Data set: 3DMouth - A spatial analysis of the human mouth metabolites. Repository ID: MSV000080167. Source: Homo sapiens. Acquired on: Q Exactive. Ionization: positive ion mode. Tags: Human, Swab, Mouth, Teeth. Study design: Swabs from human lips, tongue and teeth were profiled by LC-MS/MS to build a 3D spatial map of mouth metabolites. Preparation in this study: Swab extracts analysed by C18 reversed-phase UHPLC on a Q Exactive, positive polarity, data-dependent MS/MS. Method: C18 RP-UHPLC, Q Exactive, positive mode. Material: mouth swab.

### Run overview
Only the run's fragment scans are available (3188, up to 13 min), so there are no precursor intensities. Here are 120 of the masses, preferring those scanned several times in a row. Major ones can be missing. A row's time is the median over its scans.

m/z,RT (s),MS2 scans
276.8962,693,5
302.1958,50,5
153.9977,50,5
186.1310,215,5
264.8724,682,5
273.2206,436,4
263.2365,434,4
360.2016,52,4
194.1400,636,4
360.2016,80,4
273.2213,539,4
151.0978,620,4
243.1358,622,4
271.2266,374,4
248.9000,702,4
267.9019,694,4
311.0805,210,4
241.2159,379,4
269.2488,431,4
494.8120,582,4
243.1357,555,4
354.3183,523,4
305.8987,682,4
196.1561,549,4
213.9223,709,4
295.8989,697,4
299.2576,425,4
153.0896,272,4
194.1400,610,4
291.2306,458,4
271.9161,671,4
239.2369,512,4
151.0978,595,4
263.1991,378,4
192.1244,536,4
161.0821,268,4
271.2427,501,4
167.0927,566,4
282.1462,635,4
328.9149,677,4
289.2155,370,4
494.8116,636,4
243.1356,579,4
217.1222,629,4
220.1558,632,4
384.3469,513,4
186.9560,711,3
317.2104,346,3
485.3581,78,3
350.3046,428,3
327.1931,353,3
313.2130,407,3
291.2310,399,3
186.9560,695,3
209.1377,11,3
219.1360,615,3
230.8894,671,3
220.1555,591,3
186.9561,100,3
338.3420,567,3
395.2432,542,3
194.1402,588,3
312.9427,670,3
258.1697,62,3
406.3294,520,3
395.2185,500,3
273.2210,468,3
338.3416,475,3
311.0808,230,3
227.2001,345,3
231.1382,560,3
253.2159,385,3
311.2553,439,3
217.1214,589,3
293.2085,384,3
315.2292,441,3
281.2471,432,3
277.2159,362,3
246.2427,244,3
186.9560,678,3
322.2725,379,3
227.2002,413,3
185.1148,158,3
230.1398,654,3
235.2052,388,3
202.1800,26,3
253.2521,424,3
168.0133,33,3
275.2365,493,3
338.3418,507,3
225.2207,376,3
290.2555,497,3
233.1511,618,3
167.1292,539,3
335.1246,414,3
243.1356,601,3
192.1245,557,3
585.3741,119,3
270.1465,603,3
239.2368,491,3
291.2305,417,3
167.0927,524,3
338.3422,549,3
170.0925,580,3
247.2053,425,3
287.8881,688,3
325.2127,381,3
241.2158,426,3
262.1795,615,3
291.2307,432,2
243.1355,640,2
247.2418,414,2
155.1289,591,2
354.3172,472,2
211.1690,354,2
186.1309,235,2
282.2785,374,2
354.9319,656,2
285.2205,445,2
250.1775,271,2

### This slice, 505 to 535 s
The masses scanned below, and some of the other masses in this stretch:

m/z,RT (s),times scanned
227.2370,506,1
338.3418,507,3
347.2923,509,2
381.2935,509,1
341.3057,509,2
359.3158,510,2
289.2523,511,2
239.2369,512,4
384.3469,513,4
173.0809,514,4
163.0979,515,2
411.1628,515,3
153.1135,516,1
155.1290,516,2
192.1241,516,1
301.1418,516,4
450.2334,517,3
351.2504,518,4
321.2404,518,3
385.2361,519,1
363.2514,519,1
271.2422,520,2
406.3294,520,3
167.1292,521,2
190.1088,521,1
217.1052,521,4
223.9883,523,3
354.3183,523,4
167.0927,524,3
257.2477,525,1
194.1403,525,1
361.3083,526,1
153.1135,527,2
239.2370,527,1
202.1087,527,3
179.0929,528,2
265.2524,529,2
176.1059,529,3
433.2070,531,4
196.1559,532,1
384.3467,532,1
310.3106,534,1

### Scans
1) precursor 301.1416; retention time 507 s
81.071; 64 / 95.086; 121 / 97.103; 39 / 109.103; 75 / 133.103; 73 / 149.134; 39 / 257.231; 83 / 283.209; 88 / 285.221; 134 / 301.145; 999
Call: Ion formula probably C18H21O4+. This scan alone may not settle the call.

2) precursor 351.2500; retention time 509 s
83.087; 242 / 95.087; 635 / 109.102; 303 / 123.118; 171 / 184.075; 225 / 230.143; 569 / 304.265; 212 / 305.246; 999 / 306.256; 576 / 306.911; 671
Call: Ion formula probably C21H35O4+. This scan alone may not settle the call.

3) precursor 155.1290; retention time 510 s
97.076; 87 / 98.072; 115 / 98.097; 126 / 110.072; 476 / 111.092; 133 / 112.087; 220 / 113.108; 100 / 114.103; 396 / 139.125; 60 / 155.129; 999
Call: Composition C7H15N4+; not identified further. Estimated probability 0.99.
Peak assignments:
- 155.129 C7H15N4+ (precursor)
- 114.103 C5H12N3+ loss of C2H3N
- 113.108 C6H13N2+ loss of CH2N2
- 112.087 C5H10N3+ loss of C2H5N
- 111.092 C6H11N2+ loss of CH4N2
- 110.072 C5H8N3+ loss of C2H7N
- 98.097 C6H12N+ loss of CH3N3
- 98.072 C4H8N3+ loss of C3H7N
- 97.076 C5H9N2+ loss of C2H6N2

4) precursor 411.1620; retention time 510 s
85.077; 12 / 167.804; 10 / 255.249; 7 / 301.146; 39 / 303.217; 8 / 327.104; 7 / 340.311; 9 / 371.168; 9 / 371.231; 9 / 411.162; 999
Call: Ion formula probably C18H28NaO9+. Another ion of the same compound would help confirm this.

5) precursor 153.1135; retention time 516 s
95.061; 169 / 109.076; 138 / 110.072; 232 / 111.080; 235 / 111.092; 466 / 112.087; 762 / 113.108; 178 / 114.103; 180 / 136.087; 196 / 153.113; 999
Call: Composition C7H13N4+; not identified further. Estimated probability 1.00.
Peak assignments:
- 153.113 C7H13N4+ (precursor)
- 136.087 C7H10N3+ loss of NH3
- 114.103 C5H12N3+ loss of C2HN
- 113.108 C6H13N2+ loss of CN2
- 112.087 C5H10N3+ loss of C2H3N
- 111.092 C6H11N2+ loss of CH2N2
- 110.072 C5H8N3+ loss of C2H5N
- 109.076 C6H9N2+ loss of CH4N2
- 95.061 C5H7N2+ loss of C2H6N2

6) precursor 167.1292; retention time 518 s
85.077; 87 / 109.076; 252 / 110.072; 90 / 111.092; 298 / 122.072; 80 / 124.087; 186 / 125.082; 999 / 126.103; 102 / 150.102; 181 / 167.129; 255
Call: Composition C8H15N4+; not identified further. Estimated probability 1.00.
Peak assignments:
- 167.129 C8H15N4+ (precursor)
- 150.102 C8H12N3+ loss of NH3
- 126.103 C6H12N3+ loss of C2H3N
- 125.082 C5H9N4+ loss of C3H6
- 124.087 C6H10N3+ loss of C2H5N
- 122.072 C6H8N3+ loss of C2H7N
- 111.092 C6H11N2+ loss of C2H4N2
- 110.072 C5H8N3+ loss of C3H7N
- 109.076 C6H9N2+ loss of C2H6N2
- 85.077 C4H9N2+ loss of C4H6N2

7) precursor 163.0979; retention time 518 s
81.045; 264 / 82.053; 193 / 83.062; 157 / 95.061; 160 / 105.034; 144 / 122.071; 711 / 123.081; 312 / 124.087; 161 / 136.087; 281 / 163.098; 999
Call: Composition C8H11N4+; not identified further. Estimated probability 1.00.
Peak assignments:
- 163.098 C8H11N4+ (precursor)
- 136.087 C7H10N3+ loss of HCN
- 124.087 C6H10N3+ loss of C2HN
- 123.081 C6H9N3+•
- 122.071 C6H8N3+ loss of C2H3N
- 95.061 C5H7N2+ loss of C3H4N2
- 83.062 C4H7N2+ loss of C4H4N2
- 81.045 C4H5N2+ loss of C4H6N2

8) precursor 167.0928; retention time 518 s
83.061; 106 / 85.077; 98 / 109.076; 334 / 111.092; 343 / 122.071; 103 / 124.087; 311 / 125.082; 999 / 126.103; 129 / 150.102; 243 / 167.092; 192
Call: Composition C7H11N4O+; not identified further. Estimated probability 0.92. Likely class: Organonitrogen compounds.
Peak assignments:
- 167.092 C7H11N4O+ (precursor)
- 125.082 C5H9N4+ loss of C2H2O
- 124.087 C6H10N3+ loss of HNCO
- 122.071 C6H8N3+ loss of CH3NO
- 111.092 C6H11N2+ loss of CN2O
- 109.076 C6H9N2+ loss of CH2N2O
- 85.077 C4H9N2+ loss of C3H2N2O
- 83.061 C4H7N2+ loss of C3H4N2O

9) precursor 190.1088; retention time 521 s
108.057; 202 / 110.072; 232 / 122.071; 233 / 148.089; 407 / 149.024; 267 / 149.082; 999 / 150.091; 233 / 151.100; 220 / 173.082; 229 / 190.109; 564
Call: Composition C9H12N5+; not identified further. Estimated probability 0.93.
Peak assignments:
- 190.109 C9H12N5+ (precursor)
- 173.082 C9H9N4+ loss of NH3
- 150.091 C7H10N4+•
- 149.082 C7H9N4+ loss of C2H3N
- 122.071 C6H8N3+ loss of C3H4N2
- 110.072 C5H8N3+ loss of C4H4N2

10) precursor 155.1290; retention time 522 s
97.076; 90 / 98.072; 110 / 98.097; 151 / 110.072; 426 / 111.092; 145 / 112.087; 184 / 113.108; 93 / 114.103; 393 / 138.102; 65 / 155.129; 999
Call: Composition C7H15N4+; not identified further. Estimated probability 0.99.
Peak assignments:
- 155.129 C7H15N4+ (precursor)
- 138.102 C7H12N3+ loss of NH3
- 114.103 C5H12N3+ loss of C2H3N
- 113.108 C6H13N2+ loss of CH2N2
- 112.087 C5H10N3+ loss of C2H5N
- 111.092 C6H11N2+ loss of CH4N2
- 110.072 C5H8N3+ loss of C2H7N
- 98.097 C6H12N+ loss of CH3N3
- 98.072 C4H8N3+ loss of C3H7N
- 97.076 C5H9N2+ loss of C2H6N2

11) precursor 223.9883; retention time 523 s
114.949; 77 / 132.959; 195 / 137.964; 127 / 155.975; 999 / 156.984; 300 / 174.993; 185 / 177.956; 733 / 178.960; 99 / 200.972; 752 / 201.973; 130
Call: Likely inorganic or metal-containing ion. Estimated probability 0.80.

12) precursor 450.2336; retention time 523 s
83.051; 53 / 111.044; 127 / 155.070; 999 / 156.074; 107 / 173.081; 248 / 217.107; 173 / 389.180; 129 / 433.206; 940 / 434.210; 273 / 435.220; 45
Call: Likely 1,4,7,14,17,20-hexaoxacyclohexacosane-8,13,21,26-tetrone, O=C1CCCCC(=O)OCCOCCOC(=O)CCCCC(=O)OCCOCCO1 (C20H32O10, [M+NH4]+). Estimated probability 0.74.
Possible structures for C20H32O10 [M+NH4]+ (probability):
- 1,4,7,14,17,20-hexaoxacyclohexacosane-8,13,21,26-tetrone, O=C1CCCCC(=O)OCCOCCOC(=O)CCCCC(=O)OCCOCCO1 (0.74)
- none of these (0.26)
Peak assignments:
- 433.206 C20H33O10+ loss of NH3
- 389.180 C18H29O9+ loss of C2H7NO
- 217.107 C10H17O5+
- 173.081 C8H13O4+
- 155.070 C8H11O3+
- 111.044 C6H7O2+
- 83.051 C5H7O+

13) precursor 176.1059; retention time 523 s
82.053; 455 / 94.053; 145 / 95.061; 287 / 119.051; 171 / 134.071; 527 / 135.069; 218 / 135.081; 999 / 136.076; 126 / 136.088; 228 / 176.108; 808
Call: Ion formula probably C11H14NO+. This scan alone may not settle the call.

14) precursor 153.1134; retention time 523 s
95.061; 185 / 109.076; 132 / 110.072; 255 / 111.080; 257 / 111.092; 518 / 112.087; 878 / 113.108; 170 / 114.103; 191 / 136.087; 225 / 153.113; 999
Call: Composition C7H13N4+; not identified further. Estimated probability 1.00.
Peak assignments:
- 153.113 C7H13N4+ (precursor)
- 136.087 C7H10N3+ loss of NH3
- 114.103 C5H12N3+ loss of C2HN
- 113.108 C6H13N2+ loss of CN2
- 112.087 C5H10N3+ loss of C2H3N
- 111.092 C6H11N2+ loss of CH2N2
- 110.072 C5H8N3+ loss of C2H5N
- 109.076 C6H9N2+ loss of CH4N2
- 95.061 C5H7N2+ loss of C2H6N2

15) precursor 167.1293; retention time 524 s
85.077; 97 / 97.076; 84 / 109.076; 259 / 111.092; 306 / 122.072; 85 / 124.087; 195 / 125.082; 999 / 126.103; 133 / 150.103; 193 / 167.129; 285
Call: Composition C8H15N4+; not identified further. Estimated probability 1.00.
Peak assignments:
- 167.129 C8H15N4+ (precursor)
- 150.103 C8H12N3+ loss of NH3
- 126.103 C6H12N3+ loss of C2H3N
- 125.082 C5H9N4+ loss of C3H6
- 124.087 C6H10N3+ loss of C2H5N
- 122.072 C6H8N3+ loss of C2H7N
- 111.092 C6H11N2+ loss of C2H4N2
- 109.076 C6H9N2+ loss of C2H6N2
- 97.076 C5H9N2+ loss of C3H6N2
- 85.077 C4H9N2+ loss of C4H6N2

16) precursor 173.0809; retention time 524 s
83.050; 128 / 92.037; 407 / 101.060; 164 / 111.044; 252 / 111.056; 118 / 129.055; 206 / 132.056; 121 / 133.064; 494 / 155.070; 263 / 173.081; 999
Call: Composition C8H13O4+; not identified further.

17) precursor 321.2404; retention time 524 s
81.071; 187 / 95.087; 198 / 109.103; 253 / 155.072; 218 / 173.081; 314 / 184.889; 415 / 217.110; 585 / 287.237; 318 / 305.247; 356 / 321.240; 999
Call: Ion formula probably C18H34NaO3+. This scan alone may not settle the call.

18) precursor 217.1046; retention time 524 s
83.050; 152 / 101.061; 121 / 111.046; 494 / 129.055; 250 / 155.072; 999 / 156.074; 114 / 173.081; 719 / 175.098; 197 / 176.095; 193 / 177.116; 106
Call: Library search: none. No confident formula.

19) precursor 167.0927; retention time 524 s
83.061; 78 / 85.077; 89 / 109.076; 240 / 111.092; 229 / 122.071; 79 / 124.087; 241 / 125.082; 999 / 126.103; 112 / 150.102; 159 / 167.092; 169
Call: Likely formula C7H10N4O ([M+H]+, ion C7H11N4O+). Estimated probability 0.87.
Possible structures for C7H10N4O [M+H]+ (probability):
- CC(=O)Nc1nc(C)nc(C)n1 (in silico) (0.09)
- CC(=O)Nc1nnc(C)c(C)n1 (in silico) (0.05)
- N-(4-amino-2-methylpyrimidin-5-yl)acetamide, CC(=O)Nc1cnc(C)nc1N (0.04)
- none of these (0.82)
Peak assignments:
- 167.092 C7H11N4O+ (precursor)
- 125.082 C5H9N4+ loss of C2H2O
- 124.087 C6H10N3+ loss of HNCO
- 122.071 C6H8N3+ loss of CH3NO
- 111.092 C6H11N2+ loss of CN2O
- 109.076 C6H9N2+ loss of CH2N2O
- 85.077 C4H9N2+ loss of C3H2N2O
- 83.061 C4H7N2+ loss of C3H4N2O

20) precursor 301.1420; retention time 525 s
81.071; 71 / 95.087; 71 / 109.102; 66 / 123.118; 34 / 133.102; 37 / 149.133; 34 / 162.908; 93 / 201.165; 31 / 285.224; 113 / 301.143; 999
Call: Likely formula C16H22O4 ([M+Na]+, ion C16H22NaO4+). This scan alone may not settle the call. Estimated probability 0.79.
Peak assignments:
- 301.143 C16H22NaO4+ (precursor)
- 149.133 C11H17+
- 133.102 C10H13+
- 123.118 C9H15+
- 109.102 C8H13+
- 95.087 C7H11+
- 81.071 C6H9+

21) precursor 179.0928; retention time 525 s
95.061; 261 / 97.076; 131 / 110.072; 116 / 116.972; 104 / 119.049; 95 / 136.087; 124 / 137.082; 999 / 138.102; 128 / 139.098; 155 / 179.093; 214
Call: Likely formula C8H10N4O ([M+H]+, ion C8H11N4O+). Estimated probability 0.83.
Peak assignments:
- 179.093 C8H11N4O+ (precursor)
- 137.082 C6H9N4+ loss of C2H2O
- 136.087 C7H10N3+ loss of HNCO
- 110.072 C5H8N3+ loss of C3H3NO
- 97.076 C5H9N2+ loss of C3H2N2O
- 95.061 C5H7N2+ loss of C3H4N2O

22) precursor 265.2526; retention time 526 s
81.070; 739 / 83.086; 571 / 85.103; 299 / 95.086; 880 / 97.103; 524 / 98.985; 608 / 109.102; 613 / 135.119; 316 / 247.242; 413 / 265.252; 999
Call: Composition C18H33O+; not identified further. Estimated probability 1.00.
Peak assignments:
- 265.252 C18H33O+ (precursor)
- 247.242 C18H31+ loss of H2O
- 109.102 C8H13+
- 97.103 C7H13+
- 95.086 C7H11+
- 83.086 C6H11+
- 81.070 C6H9+

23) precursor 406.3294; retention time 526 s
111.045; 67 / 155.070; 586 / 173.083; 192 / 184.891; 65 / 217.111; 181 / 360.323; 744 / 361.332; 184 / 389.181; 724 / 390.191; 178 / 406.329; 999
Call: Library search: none. No confident formula. By mass alone: 111.045 C6H7O2+.

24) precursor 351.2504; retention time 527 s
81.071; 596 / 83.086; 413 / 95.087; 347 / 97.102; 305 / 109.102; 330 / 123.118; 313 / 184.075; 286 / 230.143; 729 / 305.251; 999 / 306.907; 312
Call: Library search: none. No confident formula. By mass alone: 123.118 C9H15+, 109.102 C8H13+, 97.102 C7H13+, 95.087 C7H11+, 83.086 C6H11+, 81.071 C6H9+.

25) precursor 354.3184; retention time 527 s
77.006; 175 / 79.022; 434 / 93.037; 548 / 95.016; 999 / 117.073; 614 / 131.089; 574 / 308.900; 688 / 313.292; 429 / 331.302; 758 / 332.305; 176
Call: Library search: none. No confident formula.

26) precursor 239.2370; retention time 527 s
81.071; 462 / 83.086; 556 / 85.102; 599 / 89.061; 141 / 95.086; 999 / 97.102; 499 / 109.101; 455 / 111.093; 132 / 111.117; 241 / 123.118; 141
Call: Composition C16H31O+; not identified further. Estimated probability 1.00.
Peak assignments:
- 123.118 C9H15+
- 111.117 C8H15+
- 109.101 C8H13+
- 97.102 C7H13+
- 95.086 C7H11+
- 85.102 C6H13+
- 83.086 C6H11+
- 81.071 C6H9+

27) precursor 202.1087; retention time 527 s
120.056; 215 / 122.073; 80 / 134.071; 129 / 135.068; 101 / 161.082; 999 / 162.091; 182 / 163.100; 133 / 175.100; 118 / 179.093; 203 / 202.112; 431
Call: Composition C10H12N5+; not identified further. Estimated probability 0.99.
Peak assignments:
- 202.112 C10H12N5+ (precursor)
- 163.100 C8H11N4+ loss of C2HN
- 162.091 C8H10N4+•
- 161.082 C8H9N4+ loss of C2H3N
- 134.071 C7H8N3+ loss of C3H4N2
- 120.056 C6H6N3+ loss of C4H6N2

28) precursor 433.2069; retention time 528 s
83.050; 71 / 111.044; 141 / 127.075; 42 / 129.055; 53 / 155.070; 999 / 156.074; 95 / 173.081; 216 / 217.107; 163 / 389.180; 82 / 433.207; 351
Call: Tentatively 1,4,7,14,17,20-hexaoxacyclohexacosane-8,13,21,26-tetrone, O=C1CCCCC(=O)OCCOCCOC(=O)CCCCC(=O)OCCOCCO1 (C20H32O10, [M+H]+). Estimated probability 0.67.
Possible structures for C20H32O10 [M+H]+ (probability):
- 1,4,7,14,17,20-hexaoxacyclohexacosane-8,13,21,26-tetrone, O=C1CCCCC(=O)OCCOCCOC(=O)CCCCC(=O)OCCOCCO1 (0.67)
- none of these (0.33)
Peak assignments:
- 433.207 C20H33O10+ (precursor)
- 389.180 C18H29O9+ loss of C2H4O
- 217.107 C10H17O5+
- 173.081 C8H13O4+
- 155.070 C8H11O3+
- 129.055 C6H9O3+
- 127.075 C7H11O2+
- 111.044 C6H7O2+
- 83.050 C5H7O+

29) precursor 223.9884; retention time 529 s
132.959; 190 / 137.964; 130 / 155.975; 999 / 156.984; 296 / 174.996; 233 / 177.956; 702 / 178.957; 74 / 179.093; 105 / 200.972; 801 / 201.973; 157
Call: Likely inorganic or metal-containing ion. Estimated probability 0.80.

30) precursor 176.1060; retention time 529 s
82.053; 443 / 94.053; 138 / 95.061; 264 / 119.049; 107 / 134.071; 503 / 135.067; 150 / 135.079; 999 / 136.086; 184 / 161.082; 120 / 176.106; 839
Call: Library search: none. No confident formula. By mass alone: 134.071 C7H8N3+.

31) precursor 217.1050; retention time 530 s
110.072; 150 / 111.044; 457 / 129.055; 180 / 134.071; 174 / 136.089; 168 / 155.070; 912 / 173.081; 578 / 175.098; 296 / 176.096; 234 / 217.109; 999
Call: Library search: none. No confident formula. By mass alone: 134.071 C7H8N3+.

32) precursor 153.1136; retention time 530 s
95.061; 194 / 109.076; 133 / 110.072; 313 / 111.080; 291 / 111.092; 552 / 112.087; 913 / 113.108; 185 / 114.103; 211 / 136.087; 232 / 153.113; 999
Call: Composition C7H13N4+; not identified further. Estimated probability 1.00.
Peak assignments:
- 153.113 C7H13N4+ (precursor)
- 136.087 C7H10N3+ loss of NH3
- 114.103 C5H12N3+ loss of C2HN
- 113.108 C6H13N2+ loss of CN2
- 112.087 C5H10N3+ loss of C2H3N
- 111.092 C6H11N2+ loss of CH2N2
- 110.072 C5H8N3+ loss of C2H5N
- 109.076 C6H9N2+ loss of CH4N2
- 95.061 C5H7N2+ loss of C2H6N2

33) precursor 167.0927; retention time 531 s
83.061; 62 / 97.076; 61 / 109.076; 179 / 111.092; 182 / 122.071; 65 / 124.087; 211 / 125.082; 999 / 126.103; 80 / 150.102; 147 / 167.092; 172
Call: Composition C7H11N4O+; not identified further. Estimated probability 0.98.
Peak assignments:
- 167.092 C7H11N4O+ (precursor)
- 125.082 C5H9N4+ loss of C2H2O
- 124.087 C6H10N3+ loss of HNCO
- 122.071 C6H8N3+ loss of CH3NO
- 111.092 C6H11N2+ loss of CN2O
- 109.076 C6H9N2+ loss of CH2N2O
- 97.076 C5H9N2+ loss of C2H2N2O
- 83.061 C4H7N2+ loss of C3H4N2O

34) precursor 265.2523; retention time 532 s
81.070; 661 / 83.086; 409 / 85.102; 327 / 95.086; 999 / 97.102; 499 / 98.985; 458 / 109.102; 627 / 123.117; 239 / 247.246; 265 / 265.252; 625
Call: Composition C18H33O+; not identified further. Estimated probability 1.00.
Peak assignments:
- 265.252 C18H33O+ (precursor)
- 123.117 C9H15+
- 109.102 C8H13+
- 97.102 C7H13+
- 95.086 C7H11+
- 85.102 C6H13+
- 83.086 C6H11+
- 81.070 C6H9+

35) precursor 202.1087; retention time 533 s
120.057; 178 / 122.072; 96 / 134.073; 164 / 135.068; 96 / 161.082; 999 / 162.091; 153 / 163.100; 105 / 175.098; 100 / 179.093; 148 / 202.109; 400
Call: Composition C10H12N5+; not identified further. Estimated probability 0.99.
Peak assignments:
- 202.109 C10H12N5+ (precursor)
- 175.098 C9H11N4+ loss of HCN
- 162.091 C8H10N4+•
- 161.082 C8H9N4+ loss of C2H3N
- 122.072 C6H8N3+ loss of C4H4N2

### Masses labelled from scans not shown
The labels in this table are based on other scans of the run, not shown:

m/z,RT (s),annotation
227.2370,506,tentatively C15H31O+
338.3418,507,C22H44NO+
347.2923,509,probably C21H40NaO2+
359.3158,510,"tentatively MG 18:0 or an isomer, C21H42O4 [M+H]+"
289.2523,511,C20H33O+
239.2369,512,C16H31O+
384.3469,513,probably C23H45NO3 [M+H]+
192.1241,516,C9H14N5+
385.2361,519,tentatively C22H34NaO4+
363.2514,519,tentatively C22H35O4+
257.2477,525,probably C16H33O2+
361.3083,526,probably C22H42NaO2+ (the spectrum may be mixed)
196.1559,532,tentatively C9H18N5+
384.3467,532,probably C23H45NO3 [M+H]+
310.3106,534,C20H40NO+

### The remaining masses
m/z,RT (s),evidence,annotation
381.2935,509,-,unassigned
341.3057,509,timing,probably [M+H-H2O]+ of the molecule that gives 359.3158 (tentatively MG 18:0 or an isomer)
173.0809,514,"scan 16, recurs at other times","probably C8H13O4+ (perhaps background, or a peak's tail)"
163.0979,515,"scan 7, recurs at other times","C8H11N4+ (perhaps background, or a peak's tail)"
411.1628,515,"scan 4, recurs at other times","tentatively C18H28NaO9+ (perhaps background, or a peak's tail)"
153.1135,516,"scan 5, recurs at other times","C7H13N4+ (perhaps background, or a peak's tail)"
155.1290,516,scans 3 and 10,C7H15N4+
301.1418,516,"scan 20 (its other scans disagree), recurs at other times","probably C16H22O4 [M+Na]+ (perhaps background, or a peak's tail)"
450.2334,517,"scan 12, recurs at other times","likely 1,4,7,14,17,20-hexaoxacyclohexacosane-8,13,21,26-tetrone, C20H32O10 [M+NH4]+, usually a lab contaminant (perhaps background, or a peak's tail)"
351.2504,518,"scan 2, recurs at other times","tentatively C21H35O4+ (perhaps background, or a peak's tail)"
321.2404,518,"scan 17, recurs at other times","tentatively C18H34NaO3+ (perhaps background, or a peak's tail)"
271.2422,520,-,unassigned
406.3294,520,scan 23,unassigned
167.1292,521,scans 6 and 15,C8H15N4+
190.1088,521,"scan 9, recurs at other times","C9H12N5+ (perhaps background, or a peak's tail)"
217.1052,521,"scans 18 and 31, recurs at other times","unassigned (perhaps background, or a peak's tail)"
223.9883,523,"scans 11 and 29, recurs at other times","probably an inorganic or metal-containing ion (perhaps background, or a peak's tail)"
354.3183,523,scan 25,unassigned
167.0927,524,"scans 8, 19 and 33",probably C7H10N4O [M+H]+
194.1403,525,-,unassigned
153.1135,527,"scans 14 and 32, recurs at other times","C7H13N4+ (perhaps background, or a peak's tail)"
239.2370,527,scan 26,C16H31O+
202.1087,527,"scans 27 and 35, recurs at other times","C10H12N5+ (perhaps background, or a peak's tail)"
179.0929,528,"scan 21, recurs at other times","probably C8H10N4O [M+H]+ (perhaps background, or a peak's tail)"
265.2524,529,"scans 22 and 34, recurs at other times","C18H33O+ (perhaps background, or a peak's tail)"
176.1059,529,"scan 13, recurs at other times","tentatively C11H14NO+ (perhaps background, or a peak's tail)"
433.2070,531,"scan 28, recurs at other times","tentatively 1,4,7,14,17,20-hexaoxacyclohexacosane-8,13,21,26-tetrone, C20H32O10 [M+H]+, usually a lab contaminant (perhaps background, or a peak's tail)"

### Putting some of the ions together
- At 510 s, 2 masses probably come from one molecule, tentatively MG 18:0 or an isomer (C21H42O4): 359.3158 [M+H]+ and 341.3057 [M+H-H2O]+.